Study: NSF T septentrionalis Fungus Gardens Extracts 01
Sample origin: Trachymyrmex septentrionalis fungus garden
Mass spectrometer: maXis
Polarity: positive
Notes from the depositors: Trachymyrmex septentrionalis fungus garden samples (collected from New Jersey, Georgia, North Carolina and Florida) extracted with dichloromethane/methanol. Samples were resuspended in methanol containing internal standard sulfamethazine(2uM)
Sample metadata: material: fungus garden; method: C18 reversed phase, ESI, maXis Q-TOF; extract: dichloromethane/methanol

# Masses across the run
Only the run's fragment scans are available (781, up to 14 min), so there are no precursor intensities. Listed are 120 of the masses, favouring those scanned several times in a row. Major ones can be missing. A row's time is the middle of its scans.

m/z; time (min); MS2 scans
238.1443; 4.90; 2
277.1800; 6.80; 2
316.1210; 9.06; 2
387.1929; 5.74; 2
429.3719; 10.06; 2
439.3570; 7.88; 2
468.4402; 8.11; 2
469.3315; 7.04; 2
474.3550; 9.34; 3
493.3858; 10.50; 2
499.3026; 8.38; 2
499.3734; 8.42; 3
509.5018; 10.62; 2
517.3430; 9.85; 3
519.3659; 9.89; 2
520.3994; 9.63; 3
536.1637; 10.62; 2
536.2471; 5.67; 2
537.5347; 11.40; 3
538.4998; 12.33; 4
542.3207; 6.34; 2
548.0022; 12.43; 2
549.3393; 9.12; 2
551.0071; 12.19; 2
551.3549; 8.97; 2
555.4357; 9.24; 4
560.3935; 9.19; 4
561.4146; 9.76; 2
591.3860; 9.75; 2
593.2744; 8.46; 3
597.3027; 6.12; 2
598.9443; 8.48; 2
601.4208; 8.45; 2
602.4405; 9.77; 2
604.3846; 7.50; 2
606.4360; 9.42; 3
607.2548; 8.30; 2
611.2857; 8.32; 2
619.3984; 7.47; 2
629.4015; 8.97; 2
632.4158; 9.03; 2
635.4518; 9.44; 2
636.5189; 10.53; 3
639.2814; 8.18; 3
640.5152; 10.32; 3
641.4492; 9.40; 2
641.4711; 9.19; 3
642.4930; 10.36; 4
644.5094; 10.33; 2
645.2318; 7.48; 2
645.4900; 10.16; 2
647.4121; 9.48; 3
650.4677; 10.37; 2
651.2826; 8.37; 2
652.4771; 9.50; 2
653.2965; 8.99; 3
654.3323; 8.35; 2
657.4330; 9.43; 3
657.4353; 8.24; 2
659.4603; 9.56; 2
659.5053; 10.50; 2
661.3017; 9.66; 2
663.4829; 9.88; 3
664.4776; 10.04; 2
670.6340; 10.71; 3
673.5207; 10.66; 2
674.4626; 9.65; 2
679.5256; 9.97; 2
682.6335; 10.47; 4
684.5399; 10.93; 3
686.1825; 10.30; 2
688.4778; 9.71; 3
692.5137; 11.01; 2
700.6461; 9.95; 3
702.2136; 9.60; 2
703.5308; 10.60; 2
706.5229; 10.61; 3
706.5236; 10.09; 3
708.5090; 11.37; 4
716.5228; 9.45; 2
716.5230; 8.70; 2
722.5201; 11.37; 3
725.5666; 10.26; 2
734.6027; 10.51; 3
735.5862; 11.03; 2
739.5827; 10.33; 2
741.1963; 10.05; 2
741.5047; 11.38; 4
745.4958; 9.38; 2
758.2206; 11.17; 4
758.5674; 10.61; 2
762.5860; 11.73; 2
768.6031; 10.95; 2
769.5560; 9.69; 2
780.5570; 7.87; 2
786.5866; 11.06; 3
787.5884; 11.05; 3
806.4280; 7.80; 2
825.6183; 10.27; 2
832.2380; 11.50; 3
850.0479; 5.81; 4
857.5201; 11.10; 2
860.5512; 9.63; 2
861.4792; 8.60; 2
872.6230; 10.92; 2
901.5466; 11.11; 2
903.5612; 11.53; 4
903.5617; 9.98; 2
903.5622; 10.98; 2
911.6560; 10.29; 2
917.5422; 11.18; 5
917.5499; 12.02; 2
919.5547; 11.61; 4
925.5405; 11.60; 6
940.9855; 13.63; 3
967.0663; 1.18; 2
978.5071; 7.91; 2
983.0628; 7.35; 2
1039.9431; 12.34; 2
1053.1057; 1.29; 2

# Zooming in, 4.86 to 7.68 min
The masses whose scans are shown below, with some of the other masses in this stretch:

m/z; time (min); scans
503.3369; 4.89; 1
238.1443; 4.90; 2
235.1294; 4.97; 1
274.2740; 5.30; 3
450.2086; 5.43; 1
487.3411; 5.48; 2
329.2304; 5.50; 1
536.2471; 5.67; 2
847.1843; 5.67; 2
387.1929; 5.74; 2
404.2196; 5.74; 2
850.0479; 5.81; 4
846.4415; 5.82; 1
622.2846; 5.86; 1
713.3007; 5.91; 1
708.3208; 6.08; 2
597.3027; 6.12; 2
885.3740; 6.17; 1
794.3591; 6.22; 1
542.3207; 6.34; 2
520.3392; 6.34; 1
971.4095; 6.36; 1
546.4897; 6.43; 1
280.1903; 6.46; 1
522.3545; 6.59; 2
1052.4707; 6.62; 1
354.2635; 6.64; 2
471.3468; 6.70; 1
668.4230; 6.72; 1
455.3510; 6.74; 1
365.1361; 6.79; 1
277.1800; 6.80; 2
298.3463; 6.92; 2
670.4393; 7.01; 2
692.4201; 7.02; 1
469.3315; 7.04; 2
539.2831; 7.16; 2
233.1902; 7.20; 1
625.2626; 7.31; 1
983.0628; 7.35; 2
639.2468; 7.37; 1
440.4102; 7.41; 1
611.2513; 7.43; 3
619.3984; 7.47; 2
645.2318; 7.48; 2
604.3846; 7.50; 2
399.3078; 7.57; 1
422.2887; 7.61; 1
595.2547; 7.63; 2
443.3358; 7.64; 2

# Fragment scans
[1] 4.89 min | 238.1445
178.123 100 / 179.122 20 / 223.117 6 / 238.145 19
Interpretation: Ion C13H20NO3+, likely [M+H]+ of C13H19NO3; structure open. A better scan would help confirm this. Confidence 0.71.
Assigned peaks:
- m/z 178.123 C11H16NO+ (C2H4O2 lost)
- m/z 238.145 C13H20NO3+ (precursor)

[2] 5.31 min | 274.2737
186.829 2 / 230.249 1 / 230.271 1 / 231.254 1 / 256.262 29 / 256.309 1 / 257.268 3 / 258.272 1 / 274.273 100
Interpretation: Ion C16H36NO2+, likely [M+H]+ of C16H35NO2; structure open. A better scan would help confirm this. Confidence 0.83.
Chance of each structure for C16H35NO2 [M+H]+:
- Lauryldiethanolamine, CCCCCCCCCCCCN(CCO)CCO: 0.16
- none of these: 0.84
Assigned peaks:
- m/z 256.262 C16H34NO+ (H2O lost)
- m/z 274.273 C16H36NO2+ (precursor)

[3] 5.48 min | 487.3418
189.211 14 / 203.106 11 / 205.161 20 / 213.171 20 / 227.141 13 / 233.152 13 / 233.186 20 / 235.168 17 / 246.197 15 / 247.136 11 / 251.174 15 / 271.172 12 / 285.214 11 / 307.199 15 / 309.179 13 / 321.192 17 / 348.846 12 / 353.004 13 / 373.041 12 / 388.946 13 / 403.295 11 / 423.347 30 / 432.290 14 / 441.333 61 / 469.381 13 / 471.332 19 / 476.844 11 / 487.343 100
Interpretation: Composition C30H47O5+; not identified further. A better scan would help confirm this. Some main peaks are unassigned, so the spectrum may be mixed.

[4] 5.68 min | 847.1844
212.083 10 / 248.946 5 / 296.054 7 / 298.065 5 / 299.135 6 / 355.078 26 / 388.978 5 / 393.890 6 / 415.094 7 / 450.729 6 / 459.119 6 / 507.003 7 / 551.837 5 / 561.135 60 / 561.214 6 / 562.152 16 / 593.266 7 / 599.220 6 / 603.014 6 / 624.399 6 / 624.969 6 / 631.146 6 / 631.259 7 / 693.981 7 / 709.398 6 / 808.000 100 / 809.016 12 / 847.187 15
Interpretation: Best ion formula, uncertain: C43H36NaO17+. A better scan would help confirm this.

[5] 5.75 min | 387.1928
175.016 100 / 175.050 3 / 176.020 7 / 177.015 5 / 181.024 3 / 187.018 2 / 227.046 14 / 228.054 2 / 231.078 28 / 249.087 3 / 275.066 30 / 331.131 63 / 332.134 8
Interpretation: Best ion formula, uncertain: C19H32O6P+. Confidence 0.66.
Chance of each structure for C19H31O6P [M+H]+:
- CC(C)(C)c1ccc(OP2(=O)OCC(CO)(CO)CO2)c(C(C)(C)C)c1 (in silico): 0.18
- none of these: 0.82
Assigned peaks:
- m/z 175.016 C6H8O4P+
- m/z 227.046 C10H12O4P+
- m/z 231.078 C10H16O4P+
- m/z 331.131 C15H24O6P+ (C4H8 lost)

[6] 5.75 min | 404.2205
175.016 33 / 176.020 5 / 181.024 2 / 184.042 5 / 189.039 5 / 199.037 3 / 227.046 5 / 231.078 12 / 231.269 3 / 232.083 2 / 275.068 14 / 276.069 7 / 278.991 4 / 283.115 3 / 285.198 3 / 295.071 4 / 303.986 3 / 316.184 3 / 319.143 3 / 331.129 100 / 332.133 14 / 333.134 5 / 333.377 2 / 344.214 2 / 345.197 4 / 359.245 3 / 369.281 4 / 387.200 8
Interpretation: Likely metal adduct ion. Confidence 0.57.

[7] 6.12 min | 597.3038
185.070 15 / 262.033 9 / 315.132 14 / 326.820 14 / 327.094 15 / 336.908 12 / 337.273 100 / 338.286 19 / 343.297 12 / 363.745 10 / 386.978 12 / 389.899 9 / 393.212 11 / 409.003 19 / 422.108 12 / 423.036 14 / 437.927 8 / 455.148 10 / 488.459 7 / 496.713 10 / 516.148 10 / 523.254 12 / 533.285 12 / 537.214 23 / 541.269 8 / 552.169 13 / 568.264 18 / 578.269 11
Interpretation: Tentatively the lipid LPI 18:2 (C27H49O12P, [M+H]+).

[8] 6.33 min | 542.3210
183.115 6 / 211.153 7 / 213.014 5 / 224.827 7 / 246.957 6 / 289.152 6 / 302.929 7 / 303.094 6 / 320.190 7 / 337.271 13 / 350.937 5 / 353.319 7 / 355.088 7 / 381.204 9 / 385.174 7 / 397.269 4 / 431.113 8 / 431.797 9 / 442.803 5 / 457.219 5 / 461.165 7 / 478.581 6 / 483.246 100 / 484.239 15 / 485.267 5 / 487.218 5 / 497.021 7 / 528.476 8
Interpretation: Tentatively the lipid LPC 18:2 (C26H50NO7P, [M+Na]+). Confidence 0.57.
Assigned peaks:
- m/z 337.271 C19H38NaO3+
- m/z 381.204 C17H34O7P+
- m/z 385.174 C17H31NaO6P+
- m/z 483.246 C23H41NaO7P+ (C3H9N lost)

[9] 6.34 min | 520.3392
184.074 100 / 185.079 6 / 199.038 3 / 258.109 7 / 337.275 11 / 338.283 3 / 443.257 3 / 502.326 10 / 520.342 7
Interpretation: Elutes with scan 8, and together they fit one molecule, C26H50NO7P, as [M+Na]+ there and [M+H]+ here. Tentatively the lipid LPC 18:2 (C26H50NO7P, [M+H]+). A better scan would help confirm this. Confidence 0.53.
Assigned peaks:
- m/z 184.074 C5H15NO4P+
- m/z 258.109 C8H21NO6P+
- m/z 502.326 C26H49NO6P+ (H2O lost)
- m/z 520.342 C26H51NO7P+ (precursor)

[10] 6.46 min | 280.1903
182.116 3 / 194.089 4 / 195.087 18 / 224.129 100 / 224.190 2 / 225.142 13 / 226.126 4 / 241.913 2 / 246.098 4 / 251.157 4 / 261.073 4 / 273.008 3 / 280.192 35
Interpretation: Ion C16H26NO3+, likely [M+H]+ of C16H25NO3; structure open. A better scan would help confirm this. Confidence 0.72.
Assigned peaks:
- m/z 224.129 C12H18NO3+ (C4H8 lost)
- m/z 280.192 C16H26NO3+ (precursor)

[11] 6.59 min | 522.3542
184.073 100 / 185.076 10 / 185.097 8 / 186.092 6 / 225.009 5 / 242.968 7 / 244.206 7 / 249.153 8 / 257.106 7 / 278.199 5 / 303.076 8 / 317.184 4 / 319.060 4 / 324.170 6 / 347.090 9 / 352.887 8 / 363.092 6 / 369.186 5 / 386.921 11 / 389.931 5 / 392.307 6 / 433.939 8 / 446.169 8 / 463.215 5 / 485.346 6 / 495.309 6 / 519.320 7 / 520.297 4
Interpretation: Best ion formula, uncertain: C26H53NO7P+. Confidence 0.88. Class: Glycerophospholipids.
Assigned peaks:
- m/z 184.073 C5H15NO4P+
- m/z 244.206 C17H26N+

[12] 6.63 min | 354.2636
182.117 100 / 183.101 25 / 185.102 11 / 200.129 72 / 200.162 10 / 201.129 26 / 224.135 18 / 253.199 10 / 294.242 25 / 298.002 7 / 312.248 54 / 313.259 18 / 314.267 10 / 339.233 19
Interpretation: Best ion formula, uncertain: C20H36NO4+. A better scan would help confirm this. Confidence 0.87.
Assigned peaks:
- m/z 182.117 C10H16NO2+
- m/z 183.101 C10H15O3+
- m/z 200.129 C10H18NO3+
- m/z 294.242 C18H32NO2+ (C2H4O2 lost)

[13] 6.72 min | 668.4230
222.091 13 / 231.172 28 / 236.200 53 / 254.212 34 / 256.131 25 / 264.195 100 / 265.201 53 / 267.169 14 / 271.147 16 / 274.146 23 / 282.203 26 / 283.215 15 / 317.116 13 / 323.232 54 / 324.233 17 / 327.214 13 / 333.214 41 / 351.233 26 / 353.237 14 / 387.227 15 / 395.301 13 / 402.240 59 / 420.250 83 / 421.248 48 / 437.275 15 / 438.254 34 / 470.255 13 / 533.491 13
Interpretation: Ion C33H58N5O9+, likely [M+H]+ of C33H57N5O9; structure open. Confidence 0.93.
Chance of each structure for C33H57N5O9 [M+H]+:
- Stephensiolide F, CCCCCCC=CCCCC(=O)NC1C(=O)NC(CO)C(=O)NC(CO)C(=O)NC(C(C)C)C(=O)NC(C(C)CC)C(=O)OC1C: 0.26
- none of these: 0.74
Assigned peaks:
- m/z 222.091 C15H12NO+
- m/z 231.172 C14H21N3+•
- m/z 236.200 C15H26NO+
- m/z 254.212 C15H28NO2+
- m/z 264.195 C16H26NO2+
- m/z 271.147 C21H19+
- m/z 274.146 C19H18N2+•
- m/z 282.203 C11H28N3O5+
- m/z 283.215 C19H27N2+
- m/z 317.116 C21H17O3+
- m/z 327.214 C16H29N3O4+•
- m/z 351.233 C24H31O2+
- m/z 387.227 C22H31N2O4+
- m/z 438.254 C17H36N5O8+

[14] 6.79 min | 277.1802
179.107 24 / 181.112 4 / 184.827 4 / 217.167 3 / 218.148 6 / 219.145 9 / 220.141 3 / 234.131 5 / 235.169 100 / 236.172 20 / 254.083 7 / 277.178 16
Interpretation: Ion C17H25O3+, likely [M+H]+ of C17H24O3; structure open. A better scan would help confirm this. Confidence 0.84.
Chance of each structure for C17H24O3 [M+H]+:
- (2,6-ditert-butyl-4-formylphenyl) acetate, CC(=O)Oc1c(C(C)(C)C)cc(C=O)cc1C(C)(C)C: 0.10
- none of these: 0.90
Assigned peaks:
- m/z 179.107 C11H15O2+ (C6H10O lost)
- m/z 235.169 C15H23O2+ (C2H2O lost)
- m/z 277.178 C17H25O3+ (precursor)

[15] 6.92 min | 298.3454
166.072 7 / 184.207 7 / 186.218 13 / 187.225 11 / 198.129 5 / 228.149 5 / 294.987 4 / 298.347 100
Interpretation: Best ion formula, uncertain: C20H44N+. A better scan would help confirm this.

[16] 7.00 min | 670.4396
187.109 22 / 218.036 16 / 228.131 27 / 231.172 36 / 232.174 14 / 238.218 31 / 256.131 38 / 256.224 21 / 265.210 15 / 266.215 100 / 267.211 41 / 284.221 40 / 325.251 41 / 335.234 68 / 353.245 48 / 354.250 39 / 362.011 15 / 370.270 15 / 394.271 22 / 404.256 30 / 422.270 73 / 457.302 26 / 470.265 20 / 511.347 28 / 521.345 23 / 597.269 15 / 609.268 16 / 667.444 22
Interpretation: Best ion formula, uncertain: C33H60N5O9+. Confidence 0.57.
Chance of each structure for C33H59N5O9 [M+H]+:
- Stephensiolide I, CCCCCCCCCCCC(=O)NC1C(=O)NC(CO)C(=O)NC(CO)C(=O)NC(C(C)C)C(=O)NC(C(C)CC)C(=O)OC1C: 0.20
- none of these: 0.80
Assigned peaks:
- m/z 228.131 C5H18N5O5+
- m/z 231.172 C14H21N3+•
- m/z 267.211 C20H27+
- m/z 284.221 C16H30NO3+
- m/z 325.251 C21H31N3+•
- m/z 335.234 C19H31N2O3+
- m/z 353.245 C19H33N2O4+
- m/z 370.270 C19H36N3O4+
- m/z 404.256 C24H36O5+•
- m/z 457.302 C22H41N4O6+
- m/z 511.347 C26H47N4O6+

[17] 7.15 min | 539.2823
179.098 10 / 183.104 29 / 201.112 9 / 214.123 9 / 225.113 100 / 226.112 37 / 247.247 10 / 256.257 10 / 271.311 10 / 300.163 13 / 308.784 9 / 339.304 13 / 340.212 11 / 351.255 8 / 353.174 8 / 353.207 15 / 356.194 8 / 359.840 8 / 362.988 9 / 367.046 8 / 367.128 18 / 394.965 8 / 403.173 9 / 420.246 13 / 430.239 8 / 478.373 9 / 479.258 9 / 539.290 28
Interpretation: Best ion formula, uncertain: C26H44NaO10+. A better scan would help confirm this.

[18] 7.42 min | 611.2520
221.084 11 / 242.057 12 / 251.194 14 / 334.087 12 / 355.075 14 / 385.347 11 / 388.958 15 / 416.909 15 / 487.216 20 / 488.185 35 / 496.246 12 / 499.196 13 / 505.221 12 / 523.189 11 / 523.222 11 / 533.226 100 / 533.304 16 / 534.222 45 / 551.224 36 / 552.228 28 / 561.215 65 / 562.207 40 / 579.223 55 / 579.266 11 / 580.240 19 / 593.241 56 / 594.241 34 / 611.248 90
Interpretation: Best ion formula, uncertain: C34H35N4O7+. A better scan would help confirm this. Confidence 0.78.
Chance of each structure for C34H34N4O7 [M+H]+:
- C=Cc1c(C)c2cc3[nH]c(cc4nc(cc5nc(cc1[nH]2)C(C(O)O)=C5CCC(=O)O)C(CCC(=O)O)=C4C)c(CO)c3C=C: 0.15
- C=CC1=C(CO)c2cc3[nH]c(cc4nc(cc5[nH]c(cc1n2)c(C)c5C=C)C(C(O)O)=C4CCC(=O)O)c(CCC(=O)O)c3C: 0.03
- none of these: 0.82
Assigned peaks:
- m/z 334.087 C23H12NO2+
- m/z 487.216 C33H29NO3+•
- m/z 488.185 C32H26NO4+
- m/z 499.196 C28H27N4O5+
- m/z 523.189 C34H25N3O3+•
- m/z 523.222 C32H31N2O5+ (C2H4N2O2 lost)
- m/z 533.226 C30H33N2O7+ (C4H2N2 lost)
- m/z 534.222 C29H32N3O7+ (C5H3N lost)
- m/z 561.215 C33H29N4O5+
- m/z 579.223 C33H31N4O6+ (CH4O lost)
- m/z 593.241 C34H33N4O6+ (H2O lost)
- m/z 611.248 C34H35N4O7+ (precursor)

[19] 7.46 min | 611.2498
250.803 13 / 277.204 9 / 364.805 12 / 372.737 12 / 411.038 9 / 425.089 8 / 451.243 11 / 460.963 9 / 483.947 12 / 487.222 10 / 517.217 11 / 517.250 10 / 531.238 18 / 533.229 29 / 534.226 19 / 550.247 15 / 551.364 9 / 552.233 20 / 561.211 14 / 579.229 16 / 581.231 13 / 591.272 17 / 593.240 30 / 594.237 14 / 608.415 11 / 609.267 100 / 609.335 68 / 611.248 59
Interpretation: Best ion formula, uncertain: C34H35N4O7+.

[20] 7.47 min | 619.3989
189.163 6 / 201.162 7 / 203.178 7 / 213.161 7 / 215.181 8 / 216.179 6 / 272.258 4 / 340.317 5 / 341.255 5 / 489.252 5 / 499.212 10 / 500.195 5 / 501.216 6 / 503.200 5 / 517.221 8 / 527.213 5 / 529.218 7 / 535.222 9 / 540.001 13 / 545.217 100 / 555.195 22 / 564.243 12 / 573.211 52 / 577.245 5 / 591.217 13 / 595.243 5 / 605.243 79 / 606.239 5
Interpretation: Composition C39H55O6+; not identified further. A better scan would help confirm this. Some main peaks are unassigned, so the spectrum may be mixed.

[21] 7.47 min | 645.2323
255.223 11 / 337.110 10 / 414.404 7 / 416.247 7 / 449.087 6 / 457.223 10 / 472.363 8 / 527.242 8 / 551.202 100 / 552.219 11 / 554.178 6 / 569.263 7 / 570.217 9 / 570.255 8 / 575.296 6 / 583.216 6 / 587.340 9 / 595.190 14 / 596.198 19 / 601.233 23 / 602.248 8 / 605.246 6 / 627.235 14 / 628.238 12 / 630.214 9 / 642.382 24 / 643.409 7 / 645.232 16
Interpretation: Best ion formula, uncertain: C35H34N4NaO7+. Another ion of the same compound would help confirm this.

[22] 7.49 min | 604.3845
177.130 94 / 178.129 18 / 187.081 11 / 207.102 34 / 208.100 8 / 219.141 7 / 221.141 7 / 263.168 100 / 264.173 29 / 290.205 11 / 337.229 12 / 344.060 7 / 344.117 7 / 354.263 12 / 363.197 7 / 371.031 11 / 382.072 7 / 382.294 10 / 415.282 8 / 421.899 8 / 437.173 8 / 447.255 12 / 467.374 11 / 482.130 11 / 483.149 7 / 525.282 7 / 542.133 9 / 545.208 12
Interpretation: Best ion formula, uncertain: C34H54NO8+.

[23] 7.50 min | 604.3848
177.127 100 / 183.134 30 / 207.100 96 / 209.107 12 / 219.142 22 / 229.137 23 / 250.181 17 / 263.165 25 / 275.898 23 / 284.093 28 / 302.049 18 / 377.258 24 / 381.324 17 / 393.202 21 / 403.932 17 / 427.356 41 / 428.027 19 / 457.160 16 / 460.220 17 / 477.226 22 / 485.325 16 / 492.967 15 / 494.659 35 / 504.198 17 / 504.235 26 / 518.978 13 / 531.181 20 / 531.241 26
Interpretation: [M+NH4]+ of C34H50O8; best candidate, uncertain: Cc1cc(CCC(=O)OCCOCCOCCOC(=O)CCc2cc(C)c(O)c(C(C)(C)C)c2)cc(C(C)(C)C)c1O.

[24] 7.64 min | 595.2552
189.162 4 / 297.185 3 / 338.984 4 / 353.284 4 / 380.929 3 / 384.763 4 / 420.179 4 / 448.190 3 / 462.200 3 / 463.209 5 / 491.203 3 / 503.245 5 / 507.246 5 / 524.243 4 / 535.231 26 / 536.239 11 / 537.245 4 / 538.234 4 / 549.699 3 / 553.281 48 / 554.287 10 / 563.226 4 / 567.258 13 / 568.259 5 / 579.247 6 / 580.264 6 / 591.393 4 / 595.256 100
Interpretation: Best ion formula, uncertain: C34H35N4O6+. A better scan would help confirm this.

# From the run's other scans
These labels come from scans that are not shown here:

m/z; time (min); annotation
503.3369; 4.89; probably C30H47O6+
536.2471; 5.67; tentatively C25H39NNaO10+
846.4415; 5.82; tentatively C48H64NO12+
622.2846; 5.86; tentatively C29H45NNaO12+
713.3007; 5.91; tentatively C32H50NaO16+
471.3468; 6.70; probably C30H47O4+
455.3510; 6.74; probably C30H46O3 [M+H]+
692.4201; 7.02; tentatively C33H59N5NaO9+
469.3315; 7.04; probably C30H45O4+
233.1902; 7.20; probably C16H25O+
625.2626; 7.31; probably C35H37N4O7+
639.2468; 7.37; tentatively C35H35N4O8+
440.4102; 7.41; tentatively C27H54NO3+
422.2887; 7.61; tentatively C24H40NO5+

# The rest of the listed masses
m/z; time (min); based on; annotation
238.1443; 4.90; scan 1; probably C13H19NO3 [M+H]+
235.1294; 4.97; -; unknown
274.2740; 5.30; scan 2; probably C16H35NO2 [M+H]+
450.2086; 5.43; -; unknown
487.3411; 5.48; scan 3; probably C30H47O5+ (the spectrum may be mixed)
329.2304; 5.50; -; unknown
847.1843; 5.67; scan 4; tentatively C43H36NaO17+
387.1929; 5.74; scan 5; tentatively C19H32O6P+
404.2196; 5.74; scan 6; probably a metal adduct ion
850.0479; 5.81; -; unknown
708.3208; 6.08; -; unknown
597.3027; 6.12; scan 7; tentatively LPI 18:2, C27H49O12P [M+H]+
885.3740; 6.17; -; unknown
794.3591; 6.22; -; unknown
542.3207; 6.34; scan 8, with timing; probably [M+Na]+ of the molecule that gives 520.3392 (tentatively LPC 18:2)
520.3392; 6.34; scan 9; tentatively LPC 18:2, C26H50NO7P [M+H]+
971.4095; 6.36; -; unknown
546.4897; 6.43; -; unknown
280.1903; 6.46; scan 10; probably C16H25NO3 [M+H]+
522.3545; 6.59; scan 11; tentatively C26H53NO7P+
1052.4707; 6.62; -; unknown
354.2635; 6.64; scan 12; tentatively C20H36NO4+
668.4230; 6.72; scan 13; probably C33H57N5O9 [M+H]+
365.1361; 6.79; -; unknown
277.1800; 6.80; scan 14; probably C17H24O3 [M+H]+
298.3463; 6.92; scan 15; tentatively C20H44N+
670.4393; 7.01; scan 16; tentatively C33H60N5O9+
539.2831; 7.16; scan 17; tentatively C26H44NaO10+
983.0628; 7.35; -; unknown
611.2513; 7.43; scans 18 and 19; tentatively C34H35N4O7+
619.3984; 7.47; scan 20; probably C39H55O6+ (the spectrum may be mixed)
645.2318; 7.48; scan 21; tentatively C35H34N4NaO7+
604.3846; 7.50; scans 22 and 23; tentatively Cc1cc(CCC(=O)OCCOCCOCCOC(=O)CCc2cc(C)c(O)c(C(C)(C)C)c2)cc(C(C)(C)C)c1O, C34H50O8 [M+NH4]+, usually a lab contaminant
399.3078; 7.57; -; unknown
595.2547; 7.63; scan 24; tentatively C34H35N4O6+
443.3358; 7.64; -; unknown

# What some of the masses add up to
- At 6.34 min, 2 masses probably come from one molecule, tentatively LPC 18:2 (C26H50NO7P): 520.3392 [M+H]+ and 542.3207 [M+Na]+.